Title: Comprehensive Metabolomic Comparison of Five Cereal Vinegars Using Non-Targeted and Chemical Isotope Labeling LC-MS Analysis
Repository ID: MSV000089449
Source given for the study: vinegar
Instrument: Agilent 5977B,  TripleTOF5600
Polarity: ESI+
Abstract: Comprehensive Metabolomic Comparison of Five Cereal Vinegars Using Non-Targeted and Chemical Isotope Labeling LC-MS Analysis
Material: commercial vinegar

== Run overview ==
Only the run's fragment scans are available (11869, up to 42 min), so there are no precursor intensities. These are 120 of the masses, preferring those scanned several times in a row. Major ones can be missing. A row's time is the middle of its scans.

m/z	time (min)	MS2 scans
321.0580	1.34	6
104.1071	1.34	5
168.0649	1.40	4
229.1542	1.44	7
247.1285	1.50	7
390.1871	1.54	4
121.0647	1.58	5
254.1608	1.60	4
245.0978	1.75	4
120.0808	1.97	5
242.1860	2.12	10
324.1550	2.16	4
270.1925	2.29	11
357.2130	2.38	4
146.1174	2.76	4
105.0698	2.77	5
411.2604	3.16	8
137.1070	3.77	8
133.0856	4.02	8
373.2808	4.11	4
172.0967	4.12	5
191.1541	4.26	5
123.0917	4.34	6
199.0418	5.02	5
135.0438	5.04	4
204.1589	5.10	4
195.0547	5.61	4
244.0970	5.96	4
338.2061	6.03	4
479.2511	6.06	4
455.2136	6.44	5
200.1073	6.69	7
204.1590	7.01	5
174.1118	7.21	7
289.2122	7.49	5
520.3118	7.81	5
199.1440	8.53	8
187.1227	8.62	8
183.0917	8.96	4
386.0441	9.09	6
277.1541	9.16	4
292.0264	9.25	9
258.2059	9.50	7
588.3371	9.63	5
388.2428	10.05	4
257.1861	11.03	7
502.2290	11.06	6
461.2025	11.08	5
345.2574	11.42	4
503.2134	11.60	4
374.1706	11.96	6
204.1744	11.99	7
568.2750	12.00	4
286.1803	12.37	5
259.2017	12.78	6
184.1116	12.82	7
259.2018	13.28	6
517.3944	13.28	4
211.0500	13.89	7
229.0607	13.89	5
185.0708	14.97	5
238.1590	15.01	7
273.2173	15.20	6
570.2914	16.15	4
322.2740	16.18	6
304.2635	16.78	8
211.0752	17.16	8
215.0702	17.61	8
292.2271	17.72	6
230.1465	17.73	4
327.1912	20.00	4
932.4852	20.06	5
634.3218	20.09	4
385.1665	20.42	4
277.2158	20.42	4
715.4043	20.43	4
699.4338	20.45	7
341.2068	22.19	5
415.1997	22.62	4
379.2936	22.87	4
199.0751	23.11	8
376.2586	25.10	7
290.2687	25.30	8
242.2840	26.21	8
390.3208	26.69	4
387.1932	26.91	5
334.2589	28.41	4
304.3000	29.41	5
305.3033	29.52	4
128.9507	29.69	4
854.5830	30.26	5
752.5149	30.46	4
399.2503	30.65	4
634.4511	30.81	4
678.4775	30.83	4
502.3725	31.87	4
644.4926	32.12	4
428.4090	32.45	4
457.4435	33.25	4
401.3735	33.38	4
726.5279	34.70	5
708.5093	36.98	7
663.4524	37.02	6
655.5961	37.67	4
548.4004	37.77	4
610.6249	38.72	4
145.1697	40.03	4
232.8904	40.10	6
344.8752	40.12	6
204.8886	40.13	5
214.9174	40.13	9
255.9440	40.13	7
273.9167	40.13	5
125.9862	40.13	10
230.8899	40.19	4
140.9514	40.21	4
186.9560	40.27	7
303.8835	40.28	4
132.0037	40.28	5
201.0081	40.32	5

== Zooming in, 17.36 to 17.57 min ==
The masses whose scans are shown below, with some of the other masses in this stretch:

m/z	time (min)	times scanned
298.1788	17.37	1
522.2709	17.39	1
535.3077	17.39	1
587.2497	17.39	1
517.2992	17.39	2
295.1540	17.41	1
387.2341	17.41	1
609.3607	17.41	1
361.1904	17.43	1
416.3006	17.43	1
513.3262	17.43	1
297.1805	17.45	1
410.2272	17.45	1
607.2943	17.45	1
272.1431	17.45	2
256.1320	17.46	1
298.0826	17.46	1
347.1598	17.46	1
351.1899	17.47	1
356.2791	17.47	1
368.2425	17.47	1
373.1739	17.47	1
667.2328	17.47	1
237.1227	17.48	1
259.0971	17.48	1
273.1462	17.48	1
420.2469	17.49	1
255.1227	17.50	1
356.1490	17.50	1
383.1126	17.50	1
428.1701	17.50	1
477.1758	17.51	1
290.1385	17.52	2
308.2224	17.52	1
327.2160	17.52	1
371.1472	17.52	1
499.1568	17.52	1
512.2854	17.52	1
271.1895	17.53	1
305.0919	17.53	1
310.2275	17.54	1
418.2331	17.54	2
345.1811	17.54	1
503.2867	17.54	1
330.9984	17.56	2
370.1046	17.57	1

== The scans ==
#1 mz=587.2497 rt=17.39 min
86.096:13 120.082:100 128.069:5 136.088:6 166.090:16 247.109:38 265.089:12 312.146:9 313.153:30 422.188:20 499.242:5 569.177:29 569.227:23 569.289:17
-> Tentative composition C32H35N4O7+. Estimated probability 0.69.
Peak formulas, by exact mass: 86.096 C5H12N+; 120.082 C8H10N+; 136.088 C7H10N3+; 247.109 C13H15N2O3+; 312.146 C15H22NO6+; 422.188 C27H24N3O2+

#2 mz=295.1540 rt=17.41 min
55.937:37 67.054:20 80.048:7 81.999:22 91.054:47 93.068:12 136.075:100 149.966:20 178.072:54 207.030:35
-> Low-mass fragments fit 91.054 C7H7+, 67.054 C5H7+. Possible markers: 91.054 (benzyl or tropylium).

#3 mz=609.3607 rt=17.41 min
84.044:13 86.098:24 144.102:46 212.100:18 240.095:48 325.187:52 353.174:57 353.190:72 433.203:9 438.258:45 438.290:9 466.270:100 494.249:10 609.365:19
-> Low-mass fragments fit 86.098 C5H12N+, 84.044 C4H6NO+. Possible markers: 86.098 (leucine or isoleucine immonium).

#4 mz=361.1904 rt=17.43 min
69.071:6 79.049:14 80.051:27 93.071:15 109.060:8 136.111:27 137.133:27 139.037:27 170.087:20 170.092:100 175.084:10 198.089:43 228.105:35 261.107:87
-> Low-mass fragments fit 137.133 C10H17+, 93.071 C7H9+, 69.071 C5H9+.

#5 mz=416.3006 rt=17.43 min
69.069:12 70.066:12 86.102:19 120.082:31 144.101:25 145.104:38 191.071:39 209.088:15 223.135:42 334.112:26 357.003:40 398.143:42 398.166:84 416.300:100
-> Low-mass fragments fit 120.082 C8H10N+, 70.066 C4H8N+, 69.069 C5H9+. Possible markers: 120.082 (phenylalanine immonium).

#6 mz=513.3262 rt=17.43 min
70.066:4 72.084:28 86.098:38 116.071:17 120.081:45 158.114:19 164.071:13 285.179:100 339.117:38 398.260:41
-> Low-mass fragments fit 120.081 C8H10N+, 116.071 C5H10NO2+. Possible markers: 120.081 (phenylalanine immonium).

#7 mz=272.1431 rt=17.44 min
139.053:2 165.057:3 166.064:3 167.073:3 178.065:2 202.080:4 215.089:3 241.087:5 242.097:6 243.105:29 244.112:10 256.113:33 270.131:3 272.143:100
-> Likely formula C20H17N ([M+H]+, ion C20H18N+). Estimated probability 0.91. Likely class: Indoles and derivatives.
Peak formulas, by exact mass: 139.053 C11H7+; 166.064 C12H8N+; 178.065 C13H8N+ loss of C7H10; 242.097 C18H12N+ loss of C2H6; 244.112 C18H14N+ loss of C2H4; 256.113 C19H14N+ loss of CH4; 272.143 C20H18N+ precursor

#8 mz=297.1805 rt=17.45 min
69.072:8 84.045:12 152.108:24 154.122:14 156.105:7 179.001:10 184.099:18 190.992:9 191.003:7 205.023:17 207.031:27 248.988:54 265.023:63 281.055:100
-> Likely siloxane background ion. Estimated probability 0.95.

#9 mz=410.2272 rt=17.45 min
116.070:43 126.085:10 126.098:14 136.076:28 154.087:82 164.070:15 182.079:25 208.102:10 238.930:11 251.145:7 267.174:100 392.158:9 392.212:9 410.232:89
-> Low-mass fragments fit 136.076 C8H10NO+, 116.070 C5H10NO2+. Possible markers: 136.076 (tyrosine immonium).

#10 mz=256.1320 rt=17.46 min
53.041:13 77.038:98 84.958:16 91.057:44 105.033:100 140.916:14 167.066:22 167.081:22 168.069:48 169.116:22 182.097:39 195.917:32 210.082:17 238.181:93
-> Tentative composition C16H18NO2+. Some main peaks are unassigned, so the spectrum may be mixed.

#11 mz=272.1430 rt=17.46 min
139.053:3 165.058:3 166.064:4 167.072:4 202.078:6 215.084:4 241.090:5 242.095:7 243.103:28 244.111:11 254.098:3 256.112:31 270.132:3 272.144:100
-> Likely formula C20H17N ([M+H]+, ion C20H18N+). Estimated probability 0.91. Likely class: Indoles and derivatives.
Peak formulas, by exact mass: 139.053 C11H7+; 166.064 C12H8N+; 242.095 C18H12N+ loss of C2H6; 244.111 C18H14N+ loss of C2H4; 256.112 C19H14N+ loss of CH4; 272.144 C20H18N+ precursor

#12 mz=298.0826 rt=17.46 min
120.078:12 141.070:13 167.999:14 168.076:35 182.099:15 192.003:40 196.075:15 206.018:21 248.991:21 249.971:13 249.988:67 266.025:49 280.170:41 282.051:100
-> Low-mass fragments fit 141.070 C11H9+.

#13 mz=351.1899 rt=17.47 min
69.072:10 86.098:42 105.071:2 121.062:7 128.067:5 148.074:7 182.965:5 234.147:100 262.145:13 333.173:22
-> Low-mass fragments fit 86.098 C5H12N+. Possible markers: 86.098 (leucine or isoleucine immonium). Ranked ion formulas (unconfirmed): C18H27N2O5+ 0.26.

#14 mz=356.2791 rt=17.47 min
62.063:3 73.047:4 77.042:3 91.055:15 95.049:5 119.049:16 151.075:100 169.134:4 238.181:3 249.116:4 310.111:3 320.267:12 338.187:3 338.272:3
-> Ranked ion formulas (unconfirmed): C20H38NO4+ 0.90. The first would be C20H37NO4 as [M+H]+. Under C20H38NO4+: peaks explained: 151.075 C9H11O2+, 119.049 C8H7O+, 95.049 C6H7O+, 91.055 C7H7+.

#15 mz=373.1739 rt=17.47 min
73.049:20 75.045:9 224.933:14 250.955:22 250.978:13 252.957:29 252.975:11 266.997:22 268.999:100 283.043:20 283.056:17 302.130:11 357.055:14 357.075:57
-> Tentative composition C20H25N2O5+. Another ion of the same compound would help confirm this. Some main peaks are unassigned, so the spectrum may be mixed.

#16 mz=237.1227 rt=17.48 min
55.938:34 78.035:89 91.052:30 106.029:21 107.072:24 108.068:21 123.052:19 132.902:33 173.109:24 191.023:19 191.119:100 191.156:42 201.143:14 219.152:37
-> Likely formula C12H16N2O3 ([M+H]+, ion C12H17N2O3+). Estimated probability 0.82.
Peak formulas, by exact mass: 78.035 C5H4N+; 106.029 C6H4NO+; 191.119 C11H15N2O+ loss of CH2O2
Candidates for C12H16N2O3 [M+H]+, with the chance of each: 4-methyl-2-(pyridine-3-carbonylamino)pentanoic acid, CC(C)CC(NC(=O)c1cccnc1)C(=O)O 0.15; 4-methyl-2-(pyridine-2-carbonylamino)pentanoic acid, CC(C)CC(NC(=O)c1ccccn1)C(=O)O 0.04; something else 0.81

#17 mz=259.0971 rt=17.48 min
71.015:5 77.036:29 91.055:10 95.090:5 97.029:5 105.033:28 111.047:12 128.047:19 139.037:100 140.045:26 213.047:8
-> Low-mass fragments fit 140.045 C5H6N3O2+, 91.055 C7H7+. Ranked ion formulas (unconfirmed): C8H15N6O2S+ 0.09.

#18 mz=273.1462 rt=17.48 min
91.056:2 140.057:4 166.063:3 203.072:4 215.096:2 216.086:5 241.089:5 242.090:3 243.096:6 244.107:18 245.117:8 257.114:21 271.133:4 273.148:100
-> The ion is C20H18N+. What was isolated is the M+1 isotope of that ion.

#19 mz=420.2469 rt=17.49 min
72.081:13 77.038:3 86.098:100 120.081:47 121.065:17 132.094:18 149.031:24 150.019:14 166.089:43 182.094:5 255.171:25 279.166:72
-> Low-mass fragments fit 120.081 C8H10N+, 72.081 C4H10N+. Possible markers: 120.081 (phenylalanine immonium).

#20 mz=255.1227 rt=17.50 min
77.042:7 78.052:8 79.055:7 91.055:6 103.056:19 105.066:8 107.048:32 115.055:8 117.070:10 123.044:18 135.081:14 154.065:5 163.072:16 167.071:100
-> Likely formula C13H18O5 ([M+H]+, ion C13H19O5+). Estimated probability 0.94.
Peak formulas, by exact mass: 79.055 C6H7+; 91.055 C7H7+; 107.048 C7H7O+; 115.055 C9H7+; 117.070 C9H9+; 123.044 C7H7O2+; 135.081 C9H11O+; 167.071 C9H11O3+ loss of C4H8O2
Candidates for C13H18O5 [M+H]+, with the chance of each: COc1cc(CCCOC(C)=O)cc(OC)c1O (in silico) 0.19; something else 0.81

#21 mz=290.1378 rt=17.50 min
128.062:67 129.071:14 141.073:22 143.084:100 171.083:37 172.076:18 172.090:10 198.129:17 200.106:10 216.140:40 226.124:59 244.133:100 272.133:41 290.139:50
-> Likely formula C16H19NO4 ([M+H]+, ion C16H20NO4+). Estimated probability 0.93.
Peak formulas, by exact mass: 129.071 C10H9+; 143.084 C11H11+; 172.076 C11H10NO+; 198.129 C14H16N+ loss of C2H4O4; 200.106 C13H14NO+ loss of C3H6O3; 216.140 C14H18NO+ loss of C2H2O3; 226.124 C15H16NO+ loss of CH2O2 + H2O; 244.133 C15H18NO2+ loss of CH2O2; 290.139 C16H20NO4+ precursor

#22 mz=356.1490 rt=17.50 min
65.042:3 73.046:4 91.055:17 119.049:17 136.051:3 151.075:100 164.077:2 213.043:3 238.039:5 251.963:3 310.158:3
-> The ion is C20H22NO5+. Estimated probability 0.92.
Peak formulas, by exact mass: 91.055 C7H7+; 119.049 C8H7O+; 151.075 C9H11O2+

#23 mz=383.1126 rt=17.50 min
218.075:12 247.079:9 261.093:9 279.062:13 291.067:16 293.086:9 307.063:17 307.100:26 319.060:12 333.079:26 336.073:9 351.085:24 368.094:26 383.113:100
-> No annotation.

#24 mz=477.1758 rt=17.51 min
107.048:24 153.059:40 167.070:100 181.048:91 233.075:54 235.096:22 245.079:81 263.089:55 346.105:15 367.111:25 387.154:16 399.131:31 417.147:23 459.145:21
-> Losses from the precursor: C6H6 to 399.131.

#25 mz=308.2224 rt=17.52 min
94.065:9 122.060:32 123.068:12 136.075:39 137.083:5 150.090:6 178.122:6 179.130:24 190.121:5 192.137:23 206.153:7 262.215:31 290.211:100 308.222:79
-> Likely formula C18H29NO3 ([M+H]+, ion C18H30NO3+). Estimated probability 1.00. Likely class: Pyridines and derivatives.
Peak formulas, by exact mass: 94.065 C6H8N+; 122.060 C7H8NO+; 136.075 C8H10NO+; 150.090 C9H12NO+; 178.122 C11H16NO+; 192.137 C12H18NO+; 206.153 C13H20NO+; 262.215 C17H28NO+ loss of CH2O2; 290.211 C18H28NO2+ loss of H2O; 308.222 C18H30NO3+ precursor

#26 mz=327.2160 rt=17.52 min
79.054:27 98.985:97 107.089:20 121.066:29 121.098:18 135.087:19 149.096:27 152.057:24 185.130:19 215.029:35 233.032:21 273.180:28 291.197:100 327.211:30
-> Tentative composition C18H31O5+.

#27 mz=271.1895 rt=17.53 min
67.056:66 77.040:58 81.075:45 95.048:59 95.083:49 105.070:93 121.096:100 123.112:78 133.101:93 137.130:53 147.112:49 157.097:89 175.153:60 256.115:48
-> The ion is C15H27O4+.

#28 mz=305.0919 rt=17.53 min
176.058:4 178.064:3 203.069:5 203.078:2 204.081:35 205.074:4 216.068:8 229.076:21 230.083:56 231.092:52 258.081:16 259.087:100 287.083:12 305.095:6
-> The ion is C18H13N2O3+. Estimated probability 0.99.
Peak formulas, by exact mass: 204.081 C15H10N+; 229.076 C16H9N2+ loss of C2H4O3; 231.092 C16H11N2+ loss of C2H2O3; 259.087 C17H11N2O+ loss of CH2O2; 287.083 C18H11N2O2+ loss of H2O; 305.095 C18H13N2O3+ precursor

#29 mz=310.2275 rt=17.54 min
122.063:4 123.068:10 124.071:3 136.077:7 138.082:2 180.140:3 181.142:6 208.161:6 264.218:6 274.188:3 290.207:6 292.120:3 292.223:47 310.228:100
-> Tentative composition C18H30NO3+. What was isolated is the M+2 isotope of that ion.

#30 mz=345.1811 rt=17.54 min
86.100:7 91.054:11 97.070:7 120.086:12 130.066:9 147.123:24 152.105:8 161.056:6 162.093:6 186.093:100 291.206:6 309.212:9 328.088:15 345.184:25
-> Low-mass fragments fit 130.066 C9H8N+, 91.054 C7H7+.

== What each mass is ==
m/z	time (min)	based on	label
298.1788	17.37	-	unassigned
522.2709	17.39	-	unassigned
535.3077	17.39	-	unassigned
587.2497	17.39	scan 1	tentatively C32H35N4O7+
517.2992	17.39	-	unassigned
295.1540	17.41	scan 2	unassigned
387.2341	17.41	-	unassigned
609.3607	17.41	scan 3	unassigned
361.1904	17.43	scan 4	unassigned
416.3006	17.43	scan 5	unassigned
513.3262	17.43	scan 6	unassigned
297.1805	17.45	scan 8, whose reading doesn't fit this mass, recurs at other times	unassigned (perhaps background, or a peak's tail)
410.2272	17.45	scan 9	unassigned
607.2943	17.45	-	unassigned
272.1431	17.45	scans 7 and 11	probably C20H17N [M+H]+
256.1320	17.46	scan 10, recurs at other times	tentatively C16H18NO2+ (the spectrum may be mixed) (perhaps background, or a peak's tail)
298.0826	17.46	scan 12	unassigned
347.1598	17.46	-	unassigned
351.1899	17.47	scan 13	unassigned
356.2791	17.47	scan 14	unassigned
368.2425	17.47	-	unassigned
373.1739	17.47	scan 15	tentatively C20H25N2O5+ (the spectrum may be mixed)
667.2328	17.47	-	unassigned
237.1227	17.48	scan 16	probably C12H16N2O3 [M+H]+
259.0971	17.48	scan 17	unassigned
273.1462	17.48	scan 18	perhaps an isotope peak of C20H18N+
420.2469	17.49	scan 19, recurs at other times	unassigned (perhaps background, or a peak's tail)
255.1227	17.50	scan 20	probably C13H18O5 [M+H]+
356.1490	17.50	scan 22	C20H22NO5+
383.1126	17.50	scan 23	unassigned
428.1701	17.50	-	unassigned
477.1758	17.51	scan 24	unassigned
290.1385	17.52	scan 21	probably C16H19NO4 [M+H]+
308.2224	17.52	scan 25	probably C18H29NO3 [M+H]+
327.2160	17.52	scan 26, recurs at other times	tentatively C18H31O5+ (perhaps background, or a peak's tail)
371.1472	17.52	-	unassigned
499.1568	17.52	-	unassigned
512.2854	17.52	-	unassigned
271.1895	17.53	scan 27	probably C15H27O4+
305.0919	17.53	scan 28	C18H13N2O3+
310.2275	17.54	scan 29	perhaps an isotope peak of C18H30NO3+
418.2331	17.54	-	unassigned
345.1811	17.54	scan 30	unassigned
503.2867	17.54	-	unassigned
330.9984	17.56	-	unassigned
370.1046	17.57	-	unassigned